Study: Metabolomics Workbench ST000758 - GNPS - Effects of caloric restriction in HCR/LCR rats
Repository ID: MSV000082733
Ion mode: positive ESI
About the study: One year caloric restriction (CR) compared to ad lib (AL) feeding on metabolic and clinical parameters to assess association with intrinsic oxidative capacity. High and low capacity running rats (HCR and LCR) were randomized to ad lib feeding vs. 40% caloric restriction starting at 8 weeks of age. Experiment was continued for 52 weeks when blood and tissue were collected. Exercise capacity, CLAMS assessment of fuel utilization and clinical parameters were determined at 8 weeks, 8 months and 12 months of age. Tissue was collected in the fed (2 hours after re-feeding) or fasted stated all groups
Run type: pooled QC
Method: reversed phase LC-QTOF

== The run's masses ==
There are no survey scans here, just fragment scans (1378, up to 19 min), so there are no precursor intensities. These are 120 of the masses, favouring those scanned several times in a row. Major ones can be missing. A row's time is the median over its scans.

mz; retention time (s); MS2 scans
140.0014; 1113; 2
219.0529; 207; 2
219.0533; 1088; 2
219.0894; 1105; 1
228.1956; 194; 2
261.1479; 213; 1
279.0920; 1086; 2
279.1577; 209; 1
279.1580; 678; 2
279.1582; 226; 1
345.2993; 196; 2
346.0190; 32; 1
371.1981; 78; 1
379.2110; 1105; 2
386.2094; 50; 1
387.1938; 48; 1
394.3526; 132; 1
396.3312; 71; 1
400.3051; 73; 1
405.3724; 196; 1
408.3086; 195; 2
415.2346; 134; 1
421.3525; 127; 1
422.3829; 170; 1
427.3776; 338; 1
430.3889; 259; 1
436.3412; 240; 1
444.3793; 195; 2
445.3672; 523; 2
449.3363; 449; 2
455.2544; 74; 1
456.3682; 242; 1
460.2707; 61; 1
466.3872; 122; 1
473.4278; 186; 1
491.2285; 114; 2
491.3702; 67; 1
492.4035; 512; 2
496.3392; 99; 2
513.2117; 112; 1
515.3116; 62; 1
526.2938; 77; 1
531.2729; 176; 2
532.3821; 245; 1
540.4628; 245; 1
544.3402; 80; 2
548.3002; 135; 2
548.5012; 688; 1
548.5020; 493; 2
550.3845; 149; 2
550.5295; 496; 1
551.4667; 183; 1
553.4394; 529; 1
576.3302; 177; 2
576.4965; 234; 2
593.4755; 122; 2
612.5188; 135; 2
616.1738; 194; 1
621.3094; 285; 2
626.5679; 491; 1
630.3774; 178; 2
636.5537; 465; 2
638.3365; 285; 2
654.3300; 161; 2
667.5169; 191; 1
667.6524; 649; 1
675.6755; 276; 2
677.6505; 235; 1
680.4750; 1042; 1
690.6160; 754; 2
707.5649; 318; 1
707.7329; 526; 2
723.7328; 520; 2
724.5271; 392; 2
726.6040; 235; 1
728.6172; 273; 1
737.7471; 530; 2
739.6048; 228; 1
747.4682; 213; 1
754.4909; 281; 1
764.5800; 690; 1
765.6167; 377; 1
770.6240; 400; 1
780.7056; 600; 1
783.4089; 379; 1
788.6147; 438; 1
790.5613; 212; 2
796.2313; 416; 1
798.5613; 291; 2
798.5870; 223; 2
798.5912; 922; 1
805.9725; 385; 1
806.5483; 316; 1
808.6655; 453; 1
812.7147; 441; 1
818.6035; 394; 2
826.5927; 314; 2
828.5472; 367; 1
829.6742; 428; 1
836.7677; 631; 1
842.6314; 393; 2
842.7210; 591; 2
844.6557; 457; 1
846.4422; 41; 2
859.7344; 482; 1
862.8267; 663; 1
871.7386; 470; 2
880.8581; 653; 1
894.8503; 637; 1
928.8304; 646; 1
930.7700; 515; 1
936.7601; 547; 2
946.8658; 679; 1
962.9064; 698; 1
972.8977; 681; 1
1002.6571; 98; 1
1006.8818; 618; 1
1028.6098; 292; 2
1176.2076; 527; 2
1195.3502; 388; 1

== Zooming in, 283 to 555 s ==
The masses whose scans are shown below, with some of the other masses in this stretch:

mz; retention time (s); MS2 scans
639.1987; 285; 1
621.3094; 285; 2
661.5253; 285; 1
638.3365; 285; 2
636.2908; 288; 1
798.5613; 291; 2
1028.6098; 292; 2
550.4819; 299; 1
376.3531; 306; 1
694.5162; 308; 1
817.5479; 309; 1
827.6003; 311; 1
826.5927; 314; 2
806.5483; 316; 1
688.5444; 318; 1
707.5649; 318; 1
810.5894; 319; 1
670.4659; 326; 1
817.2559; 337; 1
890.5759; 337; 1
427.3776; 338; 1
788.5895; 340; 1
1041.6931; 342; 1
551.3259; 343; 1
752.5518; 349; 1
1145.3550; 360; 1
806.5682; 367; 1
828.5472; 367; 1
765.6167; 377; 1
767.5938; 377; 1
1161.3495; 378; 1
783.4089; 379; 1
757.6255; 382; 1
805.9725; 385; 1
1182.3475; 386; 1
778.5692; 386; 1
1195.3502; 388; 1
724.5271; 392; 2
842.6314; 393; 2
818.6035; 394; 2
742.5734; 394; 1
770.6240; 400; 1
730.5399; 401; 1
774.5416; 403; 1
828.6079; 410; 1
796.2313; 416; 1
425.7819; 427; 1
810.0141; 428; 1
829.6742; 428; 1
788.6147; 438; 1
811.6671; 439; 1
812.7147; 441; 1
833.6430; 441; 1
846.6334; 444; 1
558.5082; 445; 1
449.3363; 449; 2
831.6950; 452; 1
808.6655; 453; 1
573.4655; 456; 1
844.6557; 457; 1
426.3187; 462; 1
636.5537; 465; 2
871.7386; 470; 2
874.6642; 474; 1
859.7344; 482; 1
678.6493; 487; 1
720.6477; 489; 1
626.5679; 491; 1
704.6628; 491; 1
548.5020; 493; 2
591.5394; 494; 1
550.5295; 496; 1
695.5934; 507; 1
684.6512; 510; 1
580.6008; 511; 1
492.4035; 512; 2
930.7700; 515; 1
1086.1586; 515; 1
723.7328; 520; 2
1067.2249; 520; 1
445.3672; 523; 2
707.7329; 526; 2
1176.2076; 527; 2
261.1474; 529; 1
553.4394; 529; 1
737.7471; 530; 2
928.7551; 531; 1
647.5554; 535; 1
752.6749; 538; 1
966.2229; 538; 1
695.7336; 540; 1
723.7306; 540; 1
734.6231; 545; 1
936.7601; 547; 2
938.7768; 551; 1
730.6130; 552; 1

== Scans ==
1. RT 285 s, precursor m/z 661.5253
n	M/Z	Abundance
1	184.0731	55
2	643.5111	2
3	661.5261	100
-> [M+H]+ of SM 31:1;O2, C36H73N2O6P (rule-based lipid annotation). Sum composition; the individual chains are not resolved.
Annotated peaks:
- m/z 661.5261 C36H74N2O6P+ precursor
- m/z 184.0731 C5H15NO4P+

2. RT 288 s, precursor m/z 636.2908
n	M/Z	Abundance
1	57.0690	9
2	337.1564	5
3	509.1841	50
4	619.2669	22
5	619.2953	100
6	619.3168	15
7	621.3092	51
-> Mass differences fit NH3 to 619.2669. Fragments with one fitting formula: 57.0690 C4H9+.

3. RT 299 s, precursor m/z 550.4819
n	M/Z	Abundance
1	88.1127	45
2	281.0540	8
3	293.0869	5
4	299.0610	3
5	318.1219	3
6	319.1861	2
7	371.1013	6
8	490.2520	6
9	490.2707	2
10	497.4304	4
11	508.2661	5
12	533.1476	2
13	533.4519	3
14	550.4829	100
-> Best ion formula, uncertain: C34H64NO4+. This spectrum alone may not be enough to confirm it. Confidence 0.52.

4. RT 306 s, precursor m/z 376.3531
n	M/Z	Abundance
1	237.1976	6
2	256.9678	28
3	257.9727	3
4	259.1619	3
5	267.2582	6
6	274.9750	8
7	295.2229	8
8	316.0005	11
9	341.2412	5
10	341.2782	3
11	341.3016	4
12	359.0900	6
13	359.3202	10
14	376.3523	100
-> Not annotated.

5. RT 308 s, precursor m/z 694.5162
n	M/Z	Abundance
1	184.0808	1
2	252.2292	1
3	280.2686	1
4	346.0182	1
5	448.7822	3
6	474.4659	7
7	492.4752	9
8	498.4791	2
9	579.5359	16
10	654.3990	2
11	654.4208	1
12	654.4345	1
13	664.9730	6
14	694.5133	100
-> Ranked ion formulas (unconfirmed): C40H73NO6P+, score 0.39.

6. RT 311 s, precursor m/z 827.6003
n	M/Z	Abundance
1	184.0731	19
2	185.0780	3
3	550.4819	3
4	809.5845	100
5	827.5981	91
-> Best ion formula, uncertain: C46H85NO9P+. The selected precursor is its M+1 isotope peak.

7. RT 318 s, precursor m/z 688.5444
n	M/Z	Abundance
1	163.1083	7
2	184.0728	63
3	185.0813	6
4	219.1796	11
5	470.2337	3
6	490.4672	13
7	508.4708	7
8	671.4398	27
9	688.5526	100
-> Tentatively the lipid SM 33:2;O2 (C38H75N2O6P, [M+H]+). The selected precursor is its M+1 isotope peak. Confidence 0.60.

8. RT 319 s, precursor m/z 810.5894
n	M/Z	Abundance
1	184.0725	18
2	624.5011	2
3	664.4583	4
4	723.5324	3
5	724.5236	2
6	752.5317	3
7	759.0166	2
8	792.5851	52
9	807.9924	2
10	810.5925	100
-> Best ion formula, uncertain: C46H83NO8P+. The selected precursor is its M+2 isotope peak.

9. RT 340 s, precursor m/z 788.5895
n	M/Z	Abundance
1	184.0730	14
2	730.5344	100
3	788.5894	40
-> Best ion formula, uncertain: C42H83N3O8P+. Confidence 0.58.
Annotated peaks:
- m/z 788.5894 C42H83N3O8P+ precursor
- m/z 730.5344 C40H77NO8P+ (C2H6N2 lost)
Possible structures for C42H82N3O8P [M+H]+ (probability):
- CCCCCCCCCCCCCCCC(=O)OCC(COP(=O)([O-])OCC[N+](C)(C)C)OC(=O)CCCCCCCCCCCCC1(CCCC)N=N1 (0.14)
- CCCCCCCCCCCCCCCCCC(=O)OCC(COP(=O)([O-])OCC[N+](C)(C)C)OC(=O)CCCCCCCCCCC1(CCCC)N=N1 (0.05)
- CCCCCCCCCCCCCCCCCC(=O)OCC(COP(=O)([O-])OCC[N+](C)(C)C)OC(=O)CCCCC1(CCCCCCCCCC)N=N1 (0.03)
- other (0.78)

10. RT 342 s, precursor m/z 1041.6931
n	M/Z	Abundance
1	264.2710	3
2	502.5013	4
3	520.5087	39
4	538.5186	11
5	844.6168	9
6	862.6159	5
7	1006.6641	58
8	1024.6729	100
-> Ion C52H101N2O18+, likely [M+NH4]+ of C52H97NO18; structure open. Confidence 0.98.
Annotated peaks:
- m/z 1024.6729 C52H98NO18+ (NH3 lost)
- m/z 1006.6641 C52H96NO17+ (H2O + NH3 lost)
- m/z 844.6168 C46H86NO12+

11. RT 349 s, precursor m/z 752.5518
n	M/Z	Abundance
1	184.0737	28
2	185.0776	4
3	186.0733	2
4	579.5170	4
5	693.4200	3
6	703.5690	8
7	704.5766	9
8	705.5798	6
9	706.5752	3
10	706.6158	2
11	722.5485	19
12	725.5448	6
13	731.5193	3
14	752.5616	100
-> Mass differences fit HCN to 725.5448. Ranked ion formulas (unconfirmed): C41H80NNaO7P+, score 0.13.

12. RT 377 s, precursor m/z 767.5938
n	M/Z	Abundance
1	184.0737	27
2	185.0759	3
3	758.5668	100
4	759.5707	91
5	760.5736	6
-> Best ion formula, uncertain: C45H84O7P+. Another ion of the same compound would help confirm this. Much of the strong signal is not assigned to this ion.

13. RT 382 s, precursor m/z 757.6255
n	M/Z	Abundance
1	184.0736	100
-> Ion C43H86N2O6P+, likely [M+H]+ of C43H85N2O6P; structure open. Confidence 0.89. Class: Sphingolipids.
Annotated peaks:
- m/z 184.0736 C5H15NO4P+

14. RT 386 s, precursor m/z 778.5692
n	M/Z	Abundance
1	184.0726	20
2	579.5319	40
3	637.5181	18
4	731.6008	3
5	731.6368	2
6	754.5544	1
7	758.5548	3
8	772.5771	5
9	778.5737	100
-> Best ion formula, uncertain: C45H81NO7P+.
Annotated peaks:
- m/z 778.5737 C45H81NO7P+ precursor
- m/z 579.5319 C37H71O4+
- m/z 184.0726 C5H15NO4P+

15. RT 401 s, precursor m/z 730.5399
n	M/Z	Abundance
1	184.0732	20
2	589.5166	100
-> Best ion formula, uncertain: C40H77NO8P+. Confidence 0.78.
Annotated peaks:
- m/z 589.5166 C38H69O4+
- m/z 184.0732 C5H15NO4P+

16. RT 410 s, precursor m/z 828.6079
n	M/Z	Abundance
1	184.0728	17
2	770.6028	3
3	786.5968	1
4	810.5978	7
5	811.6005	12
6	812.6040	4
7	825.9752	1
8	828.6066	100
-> Tentatively the lipid PC 38:3;O (C46H86NO9P, [M+H]+). Confidence 0.62.
Annotated peaks:
- m/z 828.6066 C46H87NO9P+ precursor
- m/z 810.5978 C46H85NO8P+ (H2O lost)
- m/z 786.5968 C44H85NO8P+ (C2H2O lost)
- m/z 770.6028 C44H85NO7P+ (C2H2O2 lost)
- m/z 184.0728 C5H15NO4P+

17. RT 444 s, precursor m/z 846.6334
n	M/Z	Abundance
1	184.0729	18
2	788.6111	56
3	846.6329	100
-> Ion C50H89NO7P+, likely [M+H]+ of C50H88NO7P; structure open. Confidence 0.83.
Annotated peaks:
- m/z 846.6329 C50H89NO7P+ precursor
- m/z 788.6111 C48H85O6P+•
- m/z 184.0729 C5H15NO4P+

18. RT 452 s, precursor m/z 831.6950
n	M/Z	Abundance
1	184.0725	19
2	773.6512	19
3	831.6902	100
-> Best ion formula, uncertain: C47H96N2O7P+. Another ion of the same compound would help confirm this. Confidence 0.54.
Annotated peaks:
- m/z 831.6902 C47H96N2O7P+ precursor
- m/z 773.6512 C44H90N2O6P+ (C3H6O lost)
- m/z 184.0725 C5H15NO4P+

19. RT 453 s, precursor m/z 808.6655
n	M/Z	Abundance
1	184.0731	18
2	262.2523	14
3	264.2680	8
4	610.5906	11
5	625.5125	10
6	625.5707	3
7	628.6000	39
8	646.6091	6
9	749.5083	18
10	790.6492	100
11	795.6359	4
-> Ion formula C48H90NO8+; adduct and structure open.

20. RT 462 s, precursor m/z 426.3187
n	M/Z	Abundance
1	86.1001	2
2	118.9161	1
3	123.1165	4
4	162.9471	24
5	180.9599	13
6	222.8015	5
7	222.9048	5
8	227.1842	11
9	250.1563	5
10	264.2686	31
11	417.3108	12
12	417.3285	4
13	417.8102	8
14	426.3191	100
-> Mass differences fit C6H10O5 to 264.2686. Fragments with one fitting formula: 123.1165 C9H15+.

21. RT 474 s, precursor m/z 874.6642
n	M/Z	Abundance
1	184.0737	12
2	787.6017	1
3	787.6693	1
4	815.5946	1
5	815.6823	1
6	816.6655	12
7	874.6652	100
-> Ion C52H93NO7P+, likely [M+H]+ of C52H92NO7P; structure open. Confidence 0.73.
Annotated peaks:
- m/z 874.6652 C52H93NO7P+ precursor
- m/z 816.6655 C50H91NO5P+ (C2H2O2 lost)
- m/z 815.5946 C49H84O7P+ (C3H9N lost)
- m/z 787.6017 C48H84O6P+ (C4H9NO lost)
- m/z 184.0737 C5H15NO4P+

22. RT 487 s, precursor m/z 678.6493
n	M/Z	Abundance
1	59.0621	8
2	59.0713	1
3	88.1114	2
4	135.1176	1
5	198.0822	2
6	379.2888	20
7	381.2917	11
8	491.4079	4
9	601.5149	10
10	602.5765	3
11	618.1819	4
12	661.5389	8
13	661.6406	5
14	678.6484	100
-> Fragments with one fitting formula: 135.1176 C10H15+, 88.1114 C5H14N+.

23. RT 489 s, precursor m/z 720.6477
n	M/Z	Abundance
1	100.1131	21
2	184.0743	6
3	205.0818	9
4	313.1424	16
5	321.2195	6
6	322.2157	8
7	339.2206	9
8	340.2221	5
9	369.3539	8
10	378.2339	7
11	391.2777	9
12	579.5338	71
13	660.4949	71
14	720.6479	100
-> Best ion formula, uncertain: C45H86NO5+.

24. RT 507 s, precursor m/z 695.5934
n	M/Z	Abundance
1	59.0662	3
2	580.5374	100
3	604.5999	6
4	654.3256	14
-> Best ion formula, uncertain: C41H79N2O6+. Another ion of the same compound would help confirm this.

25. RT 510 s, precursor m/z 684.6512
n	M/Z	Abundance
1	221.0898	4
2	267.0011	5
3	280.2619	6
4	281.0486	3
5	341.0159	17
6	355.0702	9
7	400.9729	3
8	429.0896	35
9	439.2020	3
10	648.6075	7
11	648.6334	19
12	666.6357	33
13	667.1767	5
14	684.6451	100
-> Mass differences fit 2 H2O to 648.6334.

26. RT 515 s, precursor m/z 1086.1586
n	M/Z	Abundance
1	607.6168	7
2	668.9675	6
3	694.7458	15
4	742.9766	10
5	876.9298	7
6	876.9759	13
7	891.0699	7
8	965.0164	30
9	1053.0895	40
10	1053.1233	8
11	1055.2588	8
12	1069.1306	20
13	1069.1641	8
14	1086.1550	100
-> Mass differences fit NH3 to 1069.1306.

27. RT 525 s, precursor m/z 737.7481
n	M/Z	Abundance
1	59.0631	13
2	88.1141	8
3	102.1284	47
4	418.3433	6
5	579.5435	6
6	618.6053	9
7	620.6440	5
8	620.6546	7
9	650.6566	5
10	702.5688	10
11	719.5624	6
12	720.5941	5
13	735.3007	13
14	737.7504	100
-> Fragments with one fitting formula: 102.1284 C6H16N+. Ranked ion formulas (unconfirmed): C47H97N2O3+, score 0.10.

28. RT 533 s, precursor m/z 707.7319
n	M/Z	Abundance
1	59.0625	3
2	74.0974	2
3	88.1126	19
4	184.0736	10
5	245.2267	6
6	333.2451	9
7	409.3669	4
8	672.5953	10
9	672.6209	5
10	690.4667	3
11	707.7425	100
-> Fragments with one fitting formula: 88.1126 C5H14N+, 74.0974 C4H12N+.

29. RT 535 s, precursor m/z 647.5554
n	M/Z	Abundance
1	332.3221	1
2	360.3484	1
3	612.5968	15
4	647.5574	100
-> Best ion formula, uncertain: C39H76NaO5+.

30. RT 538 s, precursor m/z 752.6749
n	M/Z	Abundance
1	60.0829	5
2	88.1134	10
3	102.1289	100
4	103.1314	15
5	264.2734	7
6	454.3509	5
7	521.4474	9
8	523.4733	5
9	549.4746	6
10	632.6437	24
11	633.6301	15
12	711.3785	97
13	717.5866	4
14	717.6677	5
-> Best ion formula, uncertain: C46H90NO6+.

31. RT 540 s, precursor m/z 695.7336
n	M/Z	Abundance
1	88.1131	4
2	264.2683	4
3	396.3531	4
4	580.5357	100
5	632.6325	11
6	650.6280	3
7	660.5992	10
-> Likely inorganic or metal-containing ion. Confidence 0.80.

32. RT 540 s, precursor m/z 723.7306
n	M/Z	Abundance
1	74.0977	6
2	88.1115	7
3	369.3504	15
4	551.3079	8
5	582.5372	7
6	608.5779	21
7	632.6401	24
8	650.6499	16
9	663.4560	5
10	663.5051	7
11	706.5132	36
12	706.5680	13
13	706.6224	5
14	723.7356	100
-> Fragments with one fitting formula: 88.1115 C5H14N+.

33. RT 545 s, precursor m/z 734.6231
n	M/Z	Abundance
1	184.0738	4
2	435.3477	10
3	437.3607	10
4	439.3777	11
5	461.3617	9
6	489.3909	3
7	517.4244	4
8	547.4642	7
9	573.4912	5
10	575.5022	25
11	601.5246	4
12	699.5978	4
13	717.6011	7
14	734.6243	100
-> Mass differences fit NH3 to 717.6011.

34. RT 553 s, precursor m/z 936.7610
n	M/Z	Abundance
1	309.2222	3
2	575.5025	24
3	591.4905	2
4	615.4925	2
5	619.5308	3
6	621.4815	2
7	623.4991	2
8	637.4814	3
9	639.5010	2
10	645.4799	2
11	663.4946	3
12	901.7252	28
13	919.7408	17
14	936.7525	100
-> Mass differences fit NH3 to 919.7408, H2O + NH3 to 901.7252.

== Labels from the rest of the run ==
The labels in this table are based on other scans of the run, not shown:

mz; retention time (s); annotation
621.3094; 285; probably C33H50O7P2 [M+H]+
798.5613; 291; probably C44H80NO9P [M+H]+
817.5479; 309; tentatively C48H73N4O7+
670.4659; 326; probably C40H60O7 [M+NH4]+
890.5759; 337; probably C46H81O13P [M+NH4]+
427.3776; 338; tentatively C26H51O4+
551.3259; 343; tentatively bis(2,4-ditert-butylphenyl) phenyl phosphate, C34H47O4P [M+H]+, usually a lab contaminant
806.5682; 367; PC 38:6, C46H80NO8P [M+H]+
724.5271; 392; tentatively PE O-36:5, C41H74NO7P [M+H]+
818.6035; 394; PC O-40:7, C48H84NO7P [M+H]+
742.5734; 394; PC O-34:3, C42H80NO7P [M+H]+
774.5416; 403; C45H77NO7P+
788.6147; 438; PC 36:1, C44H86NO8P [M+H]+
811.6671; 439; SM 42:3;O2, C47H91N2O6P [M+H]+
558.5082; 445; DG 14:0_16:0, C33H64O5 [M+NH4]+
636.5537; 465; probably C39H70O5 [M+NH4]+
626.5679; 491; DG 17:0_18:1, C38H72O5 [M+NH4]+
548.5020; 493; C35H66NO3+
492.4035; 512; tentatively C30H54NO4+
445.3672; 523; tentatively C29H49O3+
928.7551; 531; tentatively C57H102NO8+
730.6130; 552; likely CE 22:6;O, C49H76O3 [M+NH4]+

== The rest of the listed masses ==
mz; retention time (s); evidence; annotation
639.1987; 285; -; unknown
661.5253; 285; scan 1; SM 31:1;O2, C36H73N2O6P [M+H]+
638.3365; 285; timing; probably [M+NH4]+ of the molecule that gives 621.3094 (C33H50O7P2)
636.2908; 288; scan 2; unknown
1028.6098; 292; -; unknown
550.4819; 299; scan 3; tentatively C34H64NO4+
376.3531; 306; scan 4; unknown
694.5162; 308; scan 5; unknown
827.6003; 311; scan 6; perhaps an isotope peak of C46H85NO9P+
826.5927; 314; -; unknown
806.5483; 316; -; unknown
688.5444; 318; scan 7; perhaps an isotope peak of C38H76N2O6P+
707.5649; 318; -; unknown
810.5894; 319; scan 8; perhaps an isotope peak of C46H83NO8P+
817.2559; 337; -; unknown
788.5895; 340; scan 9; tentatively C42H83N3O8P+
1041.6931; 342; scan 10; probably C52H97NO18 [M+NH4]+
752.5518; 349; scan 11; unknown
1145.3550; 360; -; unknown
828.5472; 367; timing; probably [M+Na]+ of the molecule that gives 806.5682 (PC 38:6)
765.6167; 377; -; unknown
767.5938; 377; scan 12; tentatively C45H84O7P+ (the spectrum may be mixed)
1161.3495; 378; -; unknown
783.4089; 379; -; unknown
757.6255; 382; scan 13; probably C43H85N2O6P [M+H]+
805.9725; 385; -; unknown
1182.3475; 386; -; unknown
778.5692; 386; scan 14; tentatively C45H81NO7P+
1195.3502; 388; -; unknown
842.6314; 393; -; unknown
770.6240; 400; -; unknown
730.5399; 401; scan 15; tentatively C40H77NO8P+
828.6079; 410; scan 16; tentatively PC 38:3;O, C46H86NO9P [M+H]+
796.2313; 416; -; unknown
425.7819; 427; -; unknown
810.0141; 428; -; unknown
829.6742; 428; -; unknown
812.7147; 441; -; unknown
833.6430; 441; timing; probably [M+Na]+ of the molecule that gives 811.6671 (SM 42:3;O2)
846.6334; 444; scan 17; probably C50H88NO7P [M+H]+
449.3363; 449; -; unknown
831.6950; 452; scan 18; tentatively C47H96N2O7P+
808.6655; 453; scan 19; probably C48H90NO8+
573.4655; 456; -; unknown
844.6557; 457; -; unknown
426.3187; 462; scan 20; unknown
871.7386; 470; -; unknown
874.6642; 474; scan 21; probably C52H92NO7P [M+H]+
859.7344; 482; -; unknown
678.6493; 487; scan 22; unknown
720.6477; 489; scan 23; tentatively C45H86NO5+
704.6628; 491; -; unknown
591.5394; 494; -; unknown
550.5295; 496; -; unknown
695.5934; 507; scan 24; tentatively C41H79N2O6+
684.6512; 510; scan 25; unknown
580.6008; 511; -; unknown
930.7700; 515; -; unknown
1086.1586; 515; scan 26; unknown
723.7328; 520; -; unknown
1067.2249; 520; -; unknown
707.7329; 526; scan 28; unknown
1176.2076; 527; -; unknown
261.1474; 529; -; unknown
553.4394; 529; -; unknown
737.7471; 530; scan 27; unknown
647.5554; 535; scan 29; tentatively C39H76NaO5+
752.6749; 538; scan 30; tentatively C46H90NO6+
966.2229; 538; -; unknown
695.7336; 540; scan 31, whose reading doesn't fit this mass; unknown
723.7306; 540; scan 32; unknown
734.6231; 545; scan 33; unknown
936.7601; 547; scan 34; unknown
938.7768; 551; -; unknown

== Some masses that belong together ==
- At 285 s, 2 masses probably come from one molecule, C33H50O7P2: 621.3094 [M+H]+ and 638.3365 [M+NH4]+.
- At 367 s, 2 masses probably come from one molecule, PC 38:6 (C46H80NO8P): 806.5682 [M+H]+ and 828.5472 [M+Na]+.
- At 439 s, 2 masses probably come from one molecule, SM 42:3;O2 (C47H91N2O6P): 811.6671 [M+H]+ and 833.6430 [M+Na]+.